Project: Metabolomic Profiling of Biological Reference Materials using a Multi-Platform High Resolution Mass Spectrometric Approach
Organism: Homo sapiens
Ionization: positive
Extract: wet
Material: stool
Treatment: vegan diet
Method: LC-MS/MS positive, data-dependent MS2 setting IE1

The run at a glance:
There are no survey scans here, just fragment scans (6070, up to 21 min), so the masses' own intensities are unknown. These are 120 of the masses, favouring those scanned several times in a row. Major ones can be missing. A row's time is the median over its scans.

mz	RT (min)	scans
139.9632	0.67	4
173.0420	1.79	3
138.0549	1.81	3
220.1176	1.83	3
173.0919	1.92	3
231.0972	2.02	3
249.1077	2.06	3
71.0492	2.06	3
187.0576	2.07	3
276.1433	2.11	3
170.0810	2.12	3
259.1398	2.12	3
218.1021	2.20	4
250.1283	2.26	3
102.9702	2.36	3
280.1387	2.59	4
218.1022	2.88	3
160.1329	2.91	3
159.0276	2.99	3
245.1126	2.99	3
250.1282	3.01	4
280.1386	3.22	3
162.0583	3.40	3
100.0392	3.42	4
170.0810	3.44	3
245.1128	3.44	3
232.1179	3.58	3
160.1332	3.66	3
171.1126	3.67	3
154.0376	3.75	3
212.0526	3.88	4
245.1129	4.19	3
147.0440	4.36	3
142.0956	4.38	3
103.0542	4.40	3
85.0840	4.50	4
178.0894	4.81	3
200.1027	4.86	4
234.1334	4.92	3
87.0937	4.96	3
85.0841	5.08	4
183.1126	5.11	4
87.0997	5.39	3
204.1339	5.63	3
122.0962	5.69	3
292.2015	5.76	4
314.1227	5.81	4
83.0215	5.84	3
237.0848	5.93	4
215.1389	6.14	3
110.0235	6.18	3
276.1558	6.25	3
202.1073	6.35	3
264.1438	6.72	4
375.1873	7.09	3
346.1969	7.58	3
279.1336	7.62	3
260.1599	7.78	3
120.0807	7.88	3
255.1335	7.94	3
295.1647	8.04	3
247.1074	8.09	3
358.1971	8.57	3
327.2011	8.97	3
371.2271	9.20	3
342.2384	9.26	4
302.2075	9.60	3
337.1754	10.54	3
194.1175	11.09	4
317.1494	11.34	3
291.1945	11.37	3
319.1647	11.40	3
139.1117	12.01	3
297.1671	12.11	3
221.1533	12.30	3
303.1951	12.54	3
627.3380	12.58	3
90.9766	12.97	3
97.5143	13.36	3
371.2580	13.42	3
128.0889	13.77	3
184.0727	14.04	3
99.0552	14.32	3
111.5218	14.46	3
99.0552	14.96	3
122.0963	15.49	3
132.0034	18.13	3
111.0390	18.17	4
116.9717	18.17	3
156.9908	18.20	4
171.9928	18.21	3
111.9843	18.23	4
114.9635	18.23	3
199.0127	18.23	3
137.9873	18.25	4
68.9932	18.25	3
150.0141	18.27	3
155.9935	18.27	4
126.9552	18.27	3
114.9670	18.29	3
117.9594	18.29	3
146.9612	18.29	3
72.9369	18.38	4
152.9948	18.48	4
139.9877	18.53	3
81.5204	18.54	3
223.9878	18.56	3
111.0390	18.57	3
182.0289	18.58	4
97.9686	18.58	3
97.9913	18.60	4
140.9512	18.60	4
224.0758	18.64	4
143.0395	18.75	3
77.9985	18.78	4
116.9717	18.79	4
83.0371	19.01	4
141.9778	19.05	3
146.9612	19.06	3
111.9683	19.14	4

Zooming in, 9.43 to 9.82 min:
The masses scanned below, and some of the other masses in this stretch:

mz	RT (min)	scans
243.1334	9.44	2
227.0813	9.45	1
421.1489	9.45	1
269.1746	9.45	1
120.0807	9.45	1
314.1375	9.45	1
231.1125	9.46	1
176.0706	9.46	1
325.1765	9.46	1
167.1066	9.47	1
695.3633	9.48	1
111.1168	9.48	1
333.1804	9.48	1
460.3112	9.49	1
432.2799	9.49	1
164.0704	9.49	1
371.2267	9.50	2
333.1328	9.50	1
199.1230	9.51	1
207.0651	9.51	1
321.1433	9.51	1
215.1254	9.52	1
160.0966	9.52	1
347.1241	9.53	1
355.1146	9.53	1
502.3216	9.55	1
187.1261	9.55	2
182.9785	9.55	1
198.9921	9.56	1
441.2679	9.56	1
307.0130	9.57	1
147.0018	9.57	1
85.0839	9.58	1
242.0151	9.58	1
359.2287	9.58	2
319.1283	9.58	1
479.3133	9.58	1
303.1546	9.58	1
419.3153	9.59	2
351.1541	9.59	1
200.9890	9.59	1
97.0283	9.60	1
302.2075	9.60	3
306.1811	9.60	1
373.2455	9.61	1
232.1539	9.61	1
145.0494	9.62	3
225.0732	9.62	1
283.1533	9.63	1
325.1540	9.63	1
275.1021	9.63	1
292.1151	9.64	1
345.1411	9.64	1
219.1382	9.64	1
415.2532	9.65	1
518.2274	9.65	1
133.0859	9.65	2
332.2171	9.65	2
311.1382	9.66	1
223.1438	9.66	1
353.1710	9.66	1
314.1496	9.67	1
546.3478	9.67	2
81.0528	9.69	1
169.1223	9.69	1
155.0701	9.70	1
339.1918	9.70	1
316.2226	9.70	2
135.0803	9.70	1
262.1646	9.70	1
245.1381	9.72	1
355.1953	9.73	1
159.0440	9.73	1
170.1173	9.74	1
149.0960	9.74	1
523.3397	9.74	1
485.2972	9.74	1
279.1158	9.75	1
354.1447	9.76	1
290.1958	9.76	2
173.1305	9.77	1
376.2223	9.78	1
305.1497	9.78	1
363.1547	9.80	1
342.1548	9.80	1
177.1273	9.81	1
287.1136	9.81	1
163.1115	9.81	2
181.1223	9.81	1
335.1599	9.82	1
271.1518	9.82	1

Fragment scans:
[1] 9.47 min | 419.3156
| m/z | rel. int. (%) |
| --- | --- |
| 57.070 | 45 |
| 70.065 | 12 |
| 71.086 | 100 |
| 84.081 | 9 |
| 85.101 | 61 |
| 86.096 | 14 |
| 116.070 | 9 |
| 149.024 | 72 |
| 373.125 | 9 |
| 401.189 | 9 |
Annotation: Fragments with one fitting formula: 116.070 C5H10NO2+, 86.096 C5H12N+, 85.101 C6H13+, 84.081 C5H10N+, 71.086 C5H11+, 70.065 C4H8N+, 57.070 C4H9+.

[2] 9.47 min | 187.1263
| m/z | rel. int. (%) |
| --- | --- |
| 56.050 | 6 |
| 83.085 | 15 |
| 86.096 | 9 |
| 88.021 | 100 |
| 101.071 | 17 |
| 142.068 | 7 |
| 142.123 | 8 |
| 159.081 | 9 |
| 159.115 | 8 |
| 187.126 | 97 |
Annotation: Tentatively 3-cyclohexyl-1,1-dimethylthiourea, CN(C)C(=S)NC1CCCCC1 or a related isomer (C9H18N2S, [M+H]+).
Possible structures for C9H18N2S [M+H]+ (probability): 3-cyclohexyl-1,1-dimethylthiourea, CN(C)C(=S)NC1CCCCC1 0.38 | not listed 0.62
Peak formulas, by exact mass: 56.050 C3H6N+ (C6H13NS lost) | 83.085 C6H11+ (C3H8N2S lost) | 86.096 C5H12N+ (C4H7NS lost) | 88.021 C3H6NS+ (C6H13N lost) | 142.068 C7H12NS+ (C2H7N lost) | 187.126 C9H19N2S+ precursor

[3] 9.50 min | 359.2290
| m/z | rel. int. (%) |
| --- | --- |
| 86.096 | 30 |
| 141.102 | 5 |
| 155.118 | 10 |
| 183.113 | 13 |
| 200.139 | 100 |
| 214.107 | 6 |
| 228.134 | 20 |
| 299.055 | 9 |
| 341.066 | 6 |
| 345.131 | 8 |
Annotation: Tentatively Asn-Leu-Ile, CCC(C)C(NC(=O)C(CC(C)C)NC(=O)C(N)CC(N)=O)C(=O)O or a related isomer (C16H30N4O5, [M+H]+). Likely class: Polypeptides.
Peak formulas, by exact mass: 86.096 C5H12N+ | 141.102 C7H13N2O+ | 155.118 C8H15N2O+ | 183.113 C9H15N2O2+ (C7H16N2O3 lost) | 200.139 C9H18N3O2+ (C7H13NO3 lost) | 214.107 C10H16NO4+ (C6H15N3O lost) | 228.134 C10H18N3O3+ (C6H13NO2 lost)

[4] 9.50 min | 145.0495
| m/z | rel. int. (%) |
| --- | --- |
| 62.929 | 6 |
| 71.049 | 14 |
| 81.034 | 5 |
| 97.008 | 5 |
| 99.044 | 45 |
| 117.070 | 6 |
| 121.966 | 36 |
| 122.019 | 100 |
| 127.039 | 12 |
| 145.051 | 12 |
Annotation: Composition C6H9O4+; not identified further. Possibly formed in the source. Some main peaks are unassigned, so the spectrum may be mixed.

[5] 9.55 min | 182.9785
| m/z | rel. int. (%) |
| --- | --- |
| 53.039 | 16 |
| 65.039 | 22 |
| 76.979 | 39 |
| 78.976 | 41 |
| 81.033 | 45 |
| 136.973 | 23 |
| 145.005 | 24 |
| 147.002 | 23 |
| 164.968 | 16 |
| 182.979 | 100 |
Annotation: Mass differences fit H2O to 164.968, HCl to 147.002, CH2O2 to 136.973.

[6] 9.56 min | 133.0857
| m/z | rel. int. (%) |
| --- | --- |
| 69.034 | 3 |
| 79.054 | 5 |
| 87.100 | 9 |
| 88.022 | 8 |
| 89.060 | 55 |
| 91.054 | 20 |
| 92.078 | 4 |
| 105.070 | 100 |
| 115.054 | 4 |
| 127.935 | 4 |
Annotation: Composition C6H13O3+; not identified further.

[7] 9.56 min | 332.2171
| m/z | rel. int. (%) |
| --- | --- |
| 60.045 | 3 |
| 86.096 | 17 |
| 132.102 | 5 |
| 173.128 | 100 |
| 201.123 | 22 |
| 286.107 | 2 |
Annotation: C15H30N3O5+; most likely C15H29N3O5 as [M+H]+. No structure assigned. Likely class: Carboxylic acids and derivatives.
Possible structures for C15H29N3O5 [M+H]+ (probability): Ser-Ile-Ile, CCC(C)C(NC(=O)C(NC(=O)C(N)CO)C(C)CC)C(=O)O 0.16 | Ser-Ile-Leu, CCC(C)C(NC(=O)C(N)CO)C(=O)NC(CC(C)C)C(=O)O 0.10 | Ser-Leu-Leu, CC(C)CC(NC(=O)C(CC(C)C)NC(=O)C(N)CO)C(=O)O 0.04 | Ser-Leu-Ile, CCC(C)C(NC(=O)C(CC(C)C)NC(=O)C(N)CO)C(=O)O 0.04 | not listed 0.66
Peak formulas, by exact mass: 86.096 C5H12N+ | 132.102 C6H14NO2+ | 173.128 C8H17N2O2+ (C7H13NO3 lost) | 201.123 C9H17N2O3+ (C6H13NO2 lost)

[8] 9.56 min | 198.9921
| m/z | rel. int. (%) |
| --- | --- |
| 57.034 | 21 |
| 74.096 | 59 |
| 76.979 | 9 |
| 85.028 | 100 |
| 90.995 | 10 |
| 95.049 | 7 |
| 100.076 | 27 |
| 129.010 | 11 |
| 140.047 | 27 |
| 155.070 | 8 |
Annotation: Tentative composition C6H9Cl2O3+. Another ion of the same compound would help confirm this.
Peak formulas, by exact mass: 57.034 C3H5O+ (C3H4Cl2O2 lost) | 76.979 C2H2ClO+ (C4H7ClO2 lost) | 85.028 C4H5O2+ (C2H4Cl2O lost) | 90.995 C3H4ClO+ (C3H5ClO2 lost) | 95.049 C6H7O+ | 129.010 C6H6ClO+

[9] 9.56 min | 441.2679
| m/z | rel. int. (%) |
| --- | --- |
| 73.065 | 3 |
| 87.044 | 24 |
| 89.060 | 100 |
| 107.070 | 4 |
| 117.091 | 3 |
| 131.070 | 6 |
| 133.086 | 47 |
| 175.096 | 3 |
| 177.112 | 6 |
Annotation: Composition C20H41O10+; not identified further. Likely class: Organooxygen compounds.
Possible structures (probability): decaethylene glycol, OCCOCCOCCOCCOCCOCCOCCOCCOCCOCCO as [M+H-H2O]+ 0.20 | CCOCCOCCOCCOCCOCCOCCOCCOCCC(=O)OC as [M+H]+ 0.10 | C=COCCOCCOCCOCCOCCOCCOCCOCCOCCO as [M+H]+ (in silico) 0.07 | 1,4,7,10,13,16,19,22,25,28-decaoxacyclotriacontane, C1COCCOCCOCCOCCOCCOCCOCCOCCOCCO1 as [M+H]+ 0.05 | not listed 0.58
Peak formulas, by exact mass: 87.044 C4H7O2+ | 89.060 C4H9O2+ | 131.070 C6H11O3+ | 133.086 C6H13O3+ | 177.112 C8H17O4+

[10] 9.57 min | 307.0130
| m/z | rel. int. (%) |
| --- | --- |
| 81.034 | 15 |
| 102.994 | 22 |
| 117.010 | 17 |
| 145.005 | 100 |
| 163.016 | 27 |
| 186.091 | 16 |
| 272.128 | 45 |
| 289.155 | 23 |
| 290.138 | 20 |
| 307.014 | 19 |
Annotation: Fragments with one fitting formula: 81.034 C5H5O+.

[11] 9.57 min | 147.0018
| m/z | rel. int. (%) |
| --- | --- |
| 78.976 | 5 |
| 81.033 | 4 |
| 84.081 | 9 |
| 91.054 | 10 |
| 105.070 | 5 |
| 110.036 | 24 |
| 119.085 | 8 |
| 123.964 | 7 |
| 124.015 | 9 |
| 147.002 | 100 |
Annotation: Unassigned.

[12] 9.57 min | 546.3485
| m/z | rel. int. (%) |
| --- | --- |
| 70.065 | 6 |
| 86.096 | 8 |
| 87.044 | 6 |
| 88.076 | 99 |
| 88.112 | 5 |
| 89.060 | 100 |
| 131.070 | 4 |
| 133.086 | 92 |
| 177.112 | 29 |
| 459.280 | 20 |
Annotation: Tentatively NCCOCCOCCOCCOCCOCCOCCOCCOCCOCCOCCOCCO or a related isomer (C24H51NO12, [M+H]+).
Possible structures for C24H51NO12 [M+H]+ (probability): NCCOCCOCCOCCOCCOCCOCCOCCOCCOCCOCCOCCO 0.35 | not listed 0.65
Peak formulas, by exact mass: 70.065 C4H8N+ | 86.096 C5H12N+ | 87.044 C4H7O2+ | 88.076 C4H10NO+ | 88.112 C5H14N+ | 89.060 C4H9O2+ | 131.070 C6H11O3+ | 133.086 C6H13O3+ | 177.112 C8H17O4+ | 459.280 C20H43O11+ (C4H9NO lost)

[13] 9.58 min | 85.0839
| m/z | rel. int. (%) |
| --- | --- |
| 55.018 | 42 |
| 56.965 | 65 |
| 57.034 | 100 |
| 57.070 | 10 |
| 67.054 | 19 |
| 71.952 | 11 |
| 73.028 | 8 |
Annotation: Tentative composition C5H10N+. What was isolated is the M+1 isotope of that ion.

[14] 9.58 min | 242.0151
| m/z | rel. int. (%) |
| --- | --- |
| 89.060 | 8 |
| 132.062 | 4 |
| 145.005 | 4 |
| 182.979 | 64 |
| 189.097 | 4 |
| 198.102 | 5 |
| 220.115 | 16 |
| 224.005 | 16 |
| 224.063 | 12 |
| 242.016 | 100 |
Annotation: Mass differences fit H2O to 224.005.

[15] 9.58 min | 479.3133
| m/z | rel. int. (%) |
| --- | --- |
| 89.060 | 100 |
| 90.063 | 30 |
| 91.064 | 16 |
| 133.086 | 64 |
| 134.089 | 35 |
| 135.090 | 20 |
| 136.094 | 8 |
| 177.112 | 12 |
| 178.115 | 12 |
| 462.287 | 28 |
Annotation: Mass differences fit NH3 to 462.287. Fragments with one fitting formula: 133.086 C6H13O3+, 89.060 C4H9O2+.

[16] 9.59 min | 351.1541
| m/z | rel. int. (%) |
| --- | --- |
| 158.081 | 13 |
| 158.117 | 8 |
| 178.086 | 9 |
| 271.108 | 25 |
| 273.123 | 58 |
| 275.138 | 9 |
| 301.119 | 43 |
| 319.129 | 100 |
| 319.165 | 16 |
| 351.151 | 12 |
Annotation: Tentative formulas, best first: C17H23N2O6+, score 0.17. Fragments with one fitting formula: 158.081 C7H12NO3+.

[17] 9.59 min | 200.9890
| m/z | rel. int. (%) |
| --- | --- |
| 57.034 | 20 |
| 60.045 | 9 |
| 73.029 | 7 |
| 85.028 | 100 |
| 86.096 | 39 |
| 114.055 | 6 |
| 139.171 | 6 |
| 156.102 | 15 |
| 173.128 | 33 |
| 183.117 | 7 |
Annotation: No annotation.

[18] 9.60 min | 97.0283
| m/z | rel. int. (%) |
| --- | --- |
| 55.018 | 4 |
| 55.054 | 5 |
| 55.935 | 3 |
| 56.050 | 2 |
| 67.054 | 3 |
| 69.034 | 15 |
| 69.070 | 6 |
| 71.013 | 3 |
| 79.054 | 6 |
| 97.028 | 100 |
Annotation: C5H5O2+; most likely C5H4O2 as [M+H]+. No structure assigned.

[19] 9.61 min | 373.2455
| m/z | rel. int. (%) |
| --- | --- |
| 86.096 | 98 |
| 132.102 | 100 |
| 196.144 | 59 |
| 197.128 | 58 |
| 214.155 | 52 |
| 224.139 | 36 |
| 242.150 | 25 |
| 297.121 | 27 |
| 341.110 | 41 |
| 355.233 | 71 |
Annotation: C17H33N4O5+; most likely C17H32N4O5 as [M+H]+. No structure assigned.
Possible structures for C17H32N4O5 [M+H]+ (probability): Gln-Ile-Leu, CCC(C)C(NC(=O)C(N)CCC(N)=O)C(=O)NC(CC(C)C)C(=O)O 0.13 | Gln-Leu-Leu, CC(C)CC(NC(=O)C(CC(C)C)NC(=O)C(N)CCC(N)=O)C(=O)O 0.12 | Gln-Leu-Ile, CCC(C)C(NC(=O)C(CC(C)C)NC(=O)C(N)CCC(N)=O)C(=O)O 0.08 | Gln-Ile-Ile, CCC(C)C(NC(=O)C(NC(=O)C(N)CCC(N)=O)C(C)CC)C(=O)O 0.06 | not listed 0.61
Peak formulas, by exact mass: 86.096 C5H12N+ | 132.102 C6H14NO2+ | 196.144 C10H18N3O+ (C7H15NO4 lost) | 197.128 C10H17N2O2+ (C7H16N2O3 lost) | 214.155 C10H20N3O2+ (C7H13NO3 lost) | 224.139 C11H18N3O2+ (C6H15NO3 lost) | 242.150 C11H20N3O3+ (C6H13NO2 lost) | 355.233 C17H31N4O4+ (H2O lost)

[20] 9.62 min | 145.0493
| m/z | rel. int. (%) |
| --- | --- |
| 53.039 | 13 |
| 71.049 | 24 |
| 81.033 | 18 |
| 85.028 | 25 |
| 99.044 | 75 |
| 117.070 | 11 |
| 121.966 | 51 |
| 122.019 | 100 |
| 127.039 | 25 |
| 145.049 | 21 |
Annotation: Composition C6H9O4+; not identified further. Possibly formed in the source.
Peak formulas, by exact mass: 53.039 C4H5+ (C2H4O4 lost) | 71.049 C4H7O+ (C2H2O3 lost) | 81.033 C5H5O+ (CH2O2 + H2O lost) | 85.028 C4H5O2+ (C2H4O2 lost) | 99.044 C5H7O2+ (CH2O2 lost) | 127.039 C6H7O3+ (H2O lost) | 145.049 C6H9O4+ precursor

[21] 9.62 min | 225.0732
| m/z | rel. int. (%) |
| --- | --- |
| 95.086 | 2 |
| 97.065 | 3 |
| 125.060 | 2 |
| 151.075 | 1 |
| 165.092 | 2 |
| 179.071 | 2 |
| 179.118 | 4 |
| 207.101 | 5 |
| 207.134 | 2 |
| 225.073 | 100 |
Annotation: Tentative composition C9H14NaO5+. The call may need more than this one scan.

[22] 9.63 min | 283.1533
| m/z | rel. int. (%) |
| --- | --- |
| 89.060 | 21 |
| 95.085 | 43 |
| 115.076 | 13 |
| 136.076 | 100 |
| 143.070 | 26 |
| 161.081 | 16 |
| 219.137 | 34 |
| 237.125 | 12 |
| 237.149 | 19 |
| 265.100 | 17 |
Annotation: Tentative composition C15H23O5+. The call may need more than this one scan.
Peak formulas, by exact mass: 89.060 C4H9O2+ (C11H14O3 lost) | 95.085 C7H11+ (C8H12O5 lost) | 115.076 C6H11O2+ (C9H12O3 lost) | 143.070 C7H11O3+ (C8H12O2 lost) | 161.081 C7H13O4+ (C8H10O lost) | 237.149 C14H21O3+ (CH2O2 lost)

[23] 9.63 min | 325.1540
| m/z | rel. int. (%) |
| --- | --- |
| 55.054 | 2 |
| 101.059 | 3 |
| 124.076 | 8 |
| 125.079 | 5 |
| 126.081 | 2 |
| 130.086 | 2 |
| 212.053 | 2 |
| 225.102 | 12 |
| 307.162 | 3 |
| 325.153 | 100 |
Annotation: Tentative composition C19H21N2O3+.
Peak formulas, by exact mass: 55.054 C4H7+ | 101.059 C5H9O2+ | 124.076 C7H10NO+ | 130.086 C6H12NO2+ (C13H9NO lost) | 225.102 C14H13N2O+ (C5H8O2 lost) | 325.153 C19H21N2O3+ precursor

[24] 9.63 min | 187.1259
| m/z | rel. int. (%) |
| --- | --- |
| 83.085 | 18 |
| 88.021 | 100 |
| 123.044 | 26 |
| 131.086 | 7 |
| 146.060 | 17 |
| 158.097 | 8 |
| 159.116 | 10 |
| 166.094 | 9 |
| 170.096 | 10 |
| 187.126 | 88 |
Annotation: Likely 3-cyclohexyl-1,1-dimethylthiourea, CN(C)C(=S)NC1CCCCC1 (C9H18N2S, [M+H]+). A better scan would help confirm this.
Possible structures for C9H18N2S [M+H]+ (probability): 3-cyclohexyl-1,1-dimethylthiourea, CN(C)C(=S)NC1CCCCC1 0.71 | not listed 0.29
Peak formulas, by exact mass: 83.085 C6H11+ from *C1CCCCC1 | 88.021 C3H6NS+ (C6H13N lost) | 187.126 C9H19N2S+ precursor

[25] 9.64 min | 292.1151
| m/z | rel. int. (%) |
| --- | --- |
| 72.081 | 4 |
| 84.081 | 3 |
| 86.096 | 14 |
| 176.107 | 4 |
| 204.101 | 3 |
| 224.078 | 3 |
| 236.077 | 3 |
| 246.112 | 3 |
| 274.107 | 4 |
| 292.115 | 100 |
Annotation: Tentative composition C13H19NNaO5+. Another ion of the same compound would help confirm this.

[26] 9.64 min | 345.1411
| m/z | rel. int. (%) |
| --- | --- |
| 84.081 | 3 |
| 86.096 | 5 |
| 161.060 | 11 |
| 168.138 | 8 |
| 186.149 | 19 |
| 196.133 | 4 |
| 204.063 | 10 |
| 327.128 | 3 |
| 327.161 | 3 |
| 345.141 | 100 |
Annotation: Tentative composition C16H22N2NaO5+. Another ion of the same compound would help confirm this.
Peak formulas, by exact mass: 84.081 C5H10N+ | 86.096 C5H12N+ | 161.060 C10H9O2+ (C6H13N2NaO3 lost) | 168.138 C10H18NO+ (C6H4NNaO4 lost) | 186.149 C10H20NO2+ (C6H2NNaO3 lost) | 196.133 C11H18NO2+ (C5H4NNaO3 lost) | 204.063 C9H11NNaO3+ (C7H11NO2 lost) | 345.141 C16H22N2NaO5+ precursor

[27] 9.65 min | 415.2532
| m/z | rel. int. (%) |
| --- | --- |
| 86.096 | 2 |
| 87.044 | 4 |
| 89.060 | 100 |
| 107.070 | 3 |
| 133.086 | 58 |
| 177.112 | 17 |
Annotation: Level 3: C18H38O10 | [M+H]+ | Nonaethylene glycol or isomer | OCCOCCOCCOCCOCCOCCOCCOCCOCCO. Belongs to Organic oxygen compounds / Organooxygen compounds.
Peak formulas, by exact mass: 87.044 C4H7O2+ | 89.060 C4H9O2+ | 107.070 C4H11O3+ | 133.086 C6H13O3+ | 177.112 C8H17O4+

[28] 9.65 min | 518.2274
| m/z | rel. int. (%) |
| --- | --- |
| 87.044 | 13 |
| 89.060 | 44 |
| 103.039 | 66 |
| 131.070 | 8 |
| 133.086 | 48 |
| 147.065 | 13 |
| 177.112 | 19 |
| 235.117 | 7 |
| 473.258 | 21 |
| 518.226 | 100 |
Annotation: Tentative formulas, best first: C29H32N3O6+, score 0.10. Fragments with one fitting formula: 147.065 C6H11O4+, 133.086 C6H13O3+, 131.070 C6H11O3+, 103.039 C4H7O3+, 89.060 C4H9O2+, 87.044 C4H7O2+.

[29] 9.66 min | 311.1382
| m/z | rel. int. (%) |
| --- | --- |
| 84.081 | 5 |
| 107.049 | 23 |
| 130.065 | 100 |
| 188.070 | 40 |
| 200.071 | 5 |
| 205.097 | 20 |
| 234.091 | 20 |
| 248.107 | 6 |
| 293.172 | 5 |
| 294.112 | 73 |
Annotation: Tentatively O=C(O)C(Cc1c[nH]c2ccccc12)NCc1ccc(O)cc1 or a related isomer (C18H18N2O3, [M+H]+).
Possible structures for C18H18N2O3 [M+H]+ (probability): O=C(O)C(Cc1c[nH]c2ccccc12)NCc1ccc(O)cc1 0.31 | not listed 0.69
Peak formulas, by exact mass: 84.081 C5H10N+ | 107.049 C7H7O+ | 130.065 C9H8N+ (C9H11NO3 lost) | 188.070 C11H10NO2+ (C7H9NO lost) | 200.071 C12H10NO2+ (C6H9NO lost) | 205.097 C11H13N2O2+ (C7H6O lost) | 234.091 C16H12NO+ (C2H7NO2 lost) | 248.107 C17H14NO+ (CH5NO2 lost) | 294.112 C18H16NO3+ (NH3 lost)

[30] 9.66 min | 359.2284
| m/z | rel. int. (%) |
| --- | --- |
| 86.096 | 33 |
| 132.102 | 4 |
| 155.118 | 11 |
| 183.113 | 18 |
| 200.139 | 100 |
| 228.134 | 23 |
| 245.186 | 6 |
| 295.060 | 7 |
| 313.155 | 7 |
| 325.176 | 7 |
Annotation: Tentatively Asn-Leu-Ile, CCC(C)C(NC(=O)C(CC(C)C)NC(=O)C(N)CC(N)=O)C(=O)O or a related isomer (C16H30N4O5, [M+H]+). Likely class: Polypeptides.
Peak formulas, by exact mass: 86.096 C5H12N+ | 155.118 C8H15N2O+ | 183.113 C9H15N2O2+ (C7H16N2O3 lost) | 200.139 C9H18N3O2+ (C7H13NO3 lost) | 228.134 C10H18N3O3+ (C6H13NO2 lost) | 245.186 C12H25N2O3+ (C4H6N2O2 lost)

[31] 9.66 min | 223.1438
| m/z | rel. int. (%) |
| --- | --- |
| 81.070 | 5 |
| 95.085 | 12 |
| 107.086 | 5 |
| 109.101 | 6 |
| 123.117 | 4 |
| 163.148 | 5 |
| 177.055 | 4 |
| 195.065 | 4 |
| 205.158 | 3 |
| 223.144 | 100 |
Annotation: Tentative composition C12H19N2O2+.
Peak formulas, by exact mass: 81.070 C6H9+ (C6H10N2O2 lost) | 95.085 C7H11+ (C5H8N2O2 lost) | 107.086 C8H11+ (C4H8N2O2 lost) | 109.101 C8H13+ (C4H6N2O2 lost) | 123.117 C9H15+ (C3H4N2O2 lost) | 223.144 C12H19N2O2+ precursor

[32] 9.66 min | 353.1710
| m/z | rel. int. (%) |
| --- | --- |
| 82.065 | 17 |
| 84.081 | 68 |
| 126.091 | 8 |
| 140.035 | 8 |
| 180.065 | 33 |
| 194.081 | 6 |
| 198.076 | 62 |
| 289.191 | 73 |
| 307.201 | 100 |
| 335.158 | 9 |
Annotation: Fragments with one fitting formula: 140.035 C6H6NO3+, 126.091 C7H12NO+, 84.081 C5H10N+, 82.065 C5H8N+.

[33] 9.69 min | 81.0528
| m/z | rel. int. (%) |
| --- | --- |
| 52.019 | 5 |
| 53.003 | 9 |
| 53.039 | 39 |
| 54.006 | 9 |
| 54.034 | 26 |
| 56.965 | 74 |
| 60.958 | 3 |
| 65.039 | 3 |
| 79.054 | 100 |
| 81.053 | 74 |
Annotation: Not annotated.

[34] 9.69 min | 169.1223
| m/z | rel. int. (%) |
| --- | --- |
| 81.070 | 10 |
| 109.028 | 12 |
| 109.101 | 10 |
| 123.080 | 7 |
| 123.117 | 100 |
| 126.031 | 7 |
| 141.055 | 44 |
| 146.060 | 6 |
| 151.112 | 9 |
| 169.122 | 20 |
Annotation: C10H17O2+; most likely C10H16O2 as [M+H]+. No structure assigned.
Possible structures for C10H16O2 [M+H]+ (probability): Geranic acid, CC(C)=CCCC(C)=CC(=O)O 0.34 | 1,2-campholide, CC12CCC(CC(=O)O1)C2(C)C 0.06 | cicrotoic acid, CC(=CC(=O)O)C1CCCCC1 0.03 | not listed 0.57
Peak formulas, by exact mass: 81.070 C6H9+ (C4H8O2 lost) | 109.101 C8H13+ (C2H4O2 lost) | 123.080 C8H11O+ (C2H6O lost) | 123.117 C9H15+ (CH2O2 lost) | 151.112 C10H15O+ (H2O lost) | 169.122 C10H17O2+ precursor

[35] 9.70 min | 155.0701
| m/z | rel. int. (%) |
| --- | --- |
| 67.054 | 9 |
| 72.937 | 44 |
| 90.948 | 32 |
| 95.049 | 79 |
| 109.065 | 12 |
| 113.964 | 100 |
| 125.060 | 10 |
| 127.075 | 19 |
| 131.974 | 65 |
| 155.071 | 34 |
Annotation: Composition C8H11O3+; not identified further. Some main peaks are unassigned, so the spectrum may be mixed.

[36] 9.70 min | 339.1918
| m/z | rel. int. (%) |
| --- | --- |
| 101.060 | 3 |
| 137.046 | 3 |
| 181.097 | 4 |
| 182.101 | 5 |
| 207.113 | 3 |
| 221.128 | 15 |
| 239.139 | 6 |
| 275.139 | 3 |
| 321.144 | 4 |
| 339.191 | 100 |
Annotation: Tentative composition C17H27N2O5+. The call may need more than this one scan.
Peak formulas, by exact mass: 101.060 C5H9O2+ | 181.097 C9H13N2O2+ (C8H14O3 lost) | 207.113 C11H15N2O2+ (C6H12O3 lost) | 221.128 C12H17N2O2+ (C5H10O3 lost) | 239.139 C12H19N2O3+ (C5H8O2 lost) | 275.139 C15H19N2O3+ | 339.191 C17H27N2O5+ precursor

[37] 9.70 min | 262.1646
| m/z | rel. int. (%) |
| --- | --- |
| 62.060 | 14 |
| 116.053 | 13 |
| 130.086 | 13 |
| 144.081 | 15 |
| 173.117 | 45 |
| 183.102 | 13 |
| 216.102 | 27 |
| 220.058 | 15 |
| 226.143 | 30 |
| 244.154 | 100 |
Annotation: C12H24NO5+; most likely C12H23NO5 as [M+H]+. No structure assigned.
Peak formulas, by exact mass: 62.060 C2H8NO+ | 130.086 C6H12NO2+ (C6H12O3 lost) | 144.081 C10H10N+ | 173.117 C9H17O3+ (C3H7NO2 lost) | 183.102 C10H15O3+ | 226.143 C12H20NO3+ (2 H2O lost) | 244.154 C12H22NO4+ (H2O lost)

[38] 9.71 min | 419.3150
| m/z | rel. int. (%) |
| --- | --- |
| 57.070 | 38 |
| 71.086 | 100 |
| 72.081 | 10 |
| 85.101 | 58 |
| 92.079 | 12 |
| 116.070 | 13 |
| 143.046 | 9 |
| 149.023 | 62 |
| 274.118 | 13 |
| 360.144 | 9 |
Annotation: C26H43O4+; most likely C26H42O4 as [M+H]+. No structure assigned. Likely class: Benzene and substituted derivatives. A better scan would help confirm this.
Peak formulas, by exact mass: 57.070 C4H9+ | 71.086 C5H11+ | 85.101 C6H13+ | 149.023 C8H5O3+

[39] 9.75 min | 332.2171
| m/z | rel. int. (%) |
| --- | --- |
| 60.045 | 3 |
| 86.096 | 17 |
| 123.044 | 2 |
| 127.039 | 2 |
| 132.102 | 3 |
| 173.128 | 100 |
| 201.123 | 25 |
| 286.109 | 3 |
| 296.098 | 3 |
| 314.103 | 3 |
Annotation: C15H30N3O5+; most likely C15H29N3O5 as [M+H]+. No structure assigned. Likely class: Carboxylic acids and derivatives.
Possible structures for C15H29N3O5 [M+H]+ (probability): Ser-Ile-Ile, CCC(C)C(NC(=O)C(NC(=O)C(N)CO)C(C)CC)C(=O)O 0.16 | Ser-Ile-Leu, CCC(C)C(NC(=O)C(N)CO)C(=O)NC(CC(C)C)C(=O)O 0.10 | Ser-Leu-Leu, CC(C)CC(NC(=O)C(CC(C)C)NC(=O)C(N)CO)C(=O)O 0.04 | Ser-Leu-Ile, CCC(C)C(NC(=O)C(CC(C)C)NC(=O)C(N)CO)C(=O)O 0.04 | not listed 0.66
Peak formulas, by exact mass: 86.096 C5H12N+ | 173.128 C8H17N2O2+ (C7H13NO3 lost) | 201.123 C9H17N2O3+ (C6H13NO2 lost)

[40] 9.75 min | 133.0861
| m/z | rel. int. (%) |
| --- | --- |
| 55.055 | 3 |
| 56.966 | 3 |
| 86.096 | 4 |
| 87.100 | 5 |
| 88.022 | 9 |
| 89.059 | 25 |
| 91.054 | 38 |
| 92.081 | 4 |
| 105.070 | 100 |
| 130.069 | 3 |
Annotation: Composition C6H13O3+; not identified further. Possibly formed in the source.

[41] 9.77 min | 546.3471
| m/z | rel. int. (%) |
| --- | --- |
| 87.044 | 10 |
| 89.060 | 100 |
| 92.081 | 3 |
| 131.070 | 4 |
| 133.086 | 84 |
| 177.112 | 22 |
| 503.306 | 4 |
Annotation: C24H52NO12+; most likely C24H48O12 as [M+NH4]+. No structure assigned. Likely class: Organooxygen compounds.
Possible structures (probability): C=COCCOCCOCCOCCOCCOCCOCCOCCOCCOCCOCCO as [M+NH4]+ 0.32 | C1COCCOCCOCCOCCOCCOCCOCCOCCOCCOCCOCCO1 as [M+NH4]+ 0.07 | NCCOCCOCCOCCOCCOCCOCCOCCOCCOCCOCCOCCO as [M+H]+ 0.05 | C=CCOCC(O)COCCOCCOCCOCCOCCOCCOCCOCCOCCO as [M+NH4]+ (in silico) 0.03 | not listed 0.53
Peak formulas, by exact mass: 87.044 C4H7O2+ | 89.060 C4H9O2+ | 133.086 C6H13O3+ | 177.112 C8H17O4+

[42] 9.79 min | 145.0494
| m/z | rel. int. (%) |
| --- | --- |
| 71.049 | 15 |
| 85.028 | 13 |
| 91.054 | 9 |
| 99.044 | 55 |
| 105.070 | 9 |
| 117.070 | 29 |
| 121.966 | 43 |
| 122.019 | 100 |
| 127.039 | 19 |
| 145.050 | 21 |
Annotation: Composition C6H9O4+; not identified further.

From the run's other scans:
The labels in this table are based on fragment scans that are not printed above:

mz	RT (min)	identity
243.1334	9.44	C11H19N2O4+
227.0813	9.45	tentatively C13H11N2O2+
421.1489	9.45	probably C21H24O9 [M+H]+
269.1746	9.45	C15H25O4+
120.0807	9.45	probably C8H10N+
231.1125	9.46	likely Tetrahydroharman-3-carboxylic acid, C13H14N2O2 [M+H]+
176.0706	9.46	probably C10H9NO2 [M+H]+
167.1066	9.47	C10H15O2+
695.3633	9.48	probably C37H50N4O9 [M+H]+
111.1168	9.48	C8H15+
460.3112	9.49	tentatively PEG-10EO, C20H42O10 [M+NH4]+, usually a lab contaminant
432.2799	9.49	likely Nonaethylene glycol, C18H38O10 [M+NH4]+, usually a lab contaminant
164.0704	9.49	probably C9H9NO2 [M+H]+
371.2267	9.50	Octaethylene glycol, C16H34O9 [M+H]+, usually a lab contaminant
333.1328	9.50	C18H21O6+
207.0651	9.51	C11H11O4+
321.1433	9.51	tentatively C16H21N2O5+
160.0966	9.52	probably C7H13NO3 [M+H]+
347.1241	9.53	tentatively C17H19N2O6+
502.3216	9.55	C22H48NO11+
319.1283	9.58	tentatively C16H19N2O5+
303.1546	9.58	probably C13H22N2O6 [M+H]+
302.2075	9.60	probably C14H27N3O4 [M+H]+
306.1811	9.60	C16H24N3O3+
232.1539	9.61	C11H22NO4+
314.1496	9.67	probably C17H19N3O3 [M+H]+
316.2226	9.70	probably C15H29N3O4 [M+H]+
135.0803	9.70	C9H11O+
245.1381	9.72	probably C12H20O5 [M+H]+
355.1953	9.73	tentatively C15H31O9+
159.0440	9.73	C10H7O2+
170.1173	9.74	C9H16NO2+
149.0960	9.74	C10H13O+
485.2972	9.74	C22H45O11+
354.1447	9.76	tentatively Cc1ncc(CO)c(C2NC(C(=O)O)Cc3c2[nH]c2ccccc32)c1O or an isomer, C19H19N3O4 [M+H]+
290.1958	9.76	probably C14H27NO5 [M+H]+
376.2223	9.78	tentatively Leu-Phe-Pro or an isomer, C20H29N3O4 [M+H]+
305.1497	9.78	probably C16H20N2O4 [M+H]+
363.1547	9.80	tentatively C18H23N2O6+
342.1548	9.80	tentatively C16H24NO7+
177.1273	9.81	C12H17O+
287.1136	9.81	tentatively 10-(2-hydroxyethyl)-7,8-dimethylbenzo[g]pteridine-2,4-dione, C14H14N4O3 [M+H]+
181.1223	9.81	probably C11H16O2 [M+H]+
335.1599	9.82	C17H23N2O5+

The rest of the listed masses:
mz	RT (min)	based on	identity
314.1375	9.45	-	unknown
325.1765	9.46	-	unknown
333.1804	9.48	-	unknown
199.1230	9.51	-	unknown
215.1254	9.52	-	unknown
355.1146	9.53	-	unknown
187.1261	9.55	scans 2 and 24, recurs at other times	likely 3-cyclohexyl-1,1-dimethylthiourea, C9H18N2S [M+H]+ (perhaps background, or a peak's tail)
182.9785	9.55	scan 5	unknown
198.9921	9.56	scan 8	tentatively C6H9Cl2O3+
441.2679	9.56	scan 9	C20H41O10+
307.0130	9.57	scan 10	unknown
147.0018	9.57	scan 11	unknown
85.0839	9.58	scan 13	perhaps an isotope peak of C5H10N+
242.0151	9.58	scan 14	unknown
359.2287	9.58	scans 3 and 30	tentatively Asn-Leu-Ile or an isomer, C16H30N4O5 [M+H]+
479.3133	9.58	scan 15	unknown
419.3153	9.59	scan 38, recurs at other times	probably C26H42O4 [M+H]+ (perhaps background, or a peak's tail)
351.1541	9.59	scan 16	unknown
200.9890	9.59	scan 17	unknown
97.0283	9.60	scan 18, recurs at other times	probably C5H4O2 [M+H]+ (perhaps background, or a peak's tail)
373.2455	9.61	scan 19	probably C17H32N4O5 [M+H]+
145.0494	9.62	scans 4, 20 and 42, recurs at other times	probably C6H9O4+ (the spectrum may be mixed) (perhaps background, or a peak's tail)
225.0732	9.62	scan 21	tentatively C9H14NaO5+
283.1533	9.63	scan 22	tentatively C15H23O5+
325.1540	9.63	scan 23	tentatively C19H21N2O3+
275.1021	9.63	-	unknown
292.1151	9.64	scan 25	tentatively C13H19NNaO5+
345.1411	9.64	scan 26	tentatively C16H22N2NaO5+
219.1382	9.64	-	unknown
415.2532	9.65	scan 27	tentatively Nonaethylene glycol or an isomer, C18H38O10 [M+H]+, usually a lab contaminant
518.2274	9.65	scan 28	unknown
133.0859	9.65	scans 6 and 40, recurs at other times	probably C6H13O3+ (perhaps background, or a peak's tail)
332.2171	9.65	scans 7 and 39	probably C15H29N3O5 [M+H]+
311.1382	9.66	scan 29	tentatively O=C(O)C(Cc1c[nH]c2ccccc12)NCc1ccc(O)cc1 or an isomer, C18H18N2O3 [M+H]+
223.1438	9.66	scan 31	tentatively C12H19N2O2+
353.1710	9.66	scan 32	unknown
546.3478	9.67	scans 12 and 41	tentatively NCCOCCOCCOCCOCCOCCOCCOCCOCCOCCOCCOCCO or an isomer, C24H51NO12 [M+H]+, usually a lab contaminant
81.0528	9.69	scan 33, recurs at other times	unknown (perhaps background, or a peak's tail)
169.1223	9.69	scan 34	probably C10H16O2 [M+H]+
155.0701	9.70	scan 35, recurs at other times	probably C8H11O3+ (the spectrum may be mixed) (perhaps background, or a peak's tail)
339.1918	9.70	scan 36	tentatively C17H27N2O5+
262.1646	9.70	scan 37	probably C12H23NO5 [M+H]+
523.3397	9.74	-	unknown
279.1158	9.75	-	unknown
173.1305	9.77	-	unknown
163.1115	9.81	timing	probably [M+H-H2O]+ of the molecule that gives 181.1223 (C11H16O2)
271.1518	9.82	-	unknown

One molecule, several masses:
- At 9.81 min, 2 masses probably come from one molecule, C11H16O2: 181.1223 [M+H]+ and 163.1115 [M+H-H2O]+.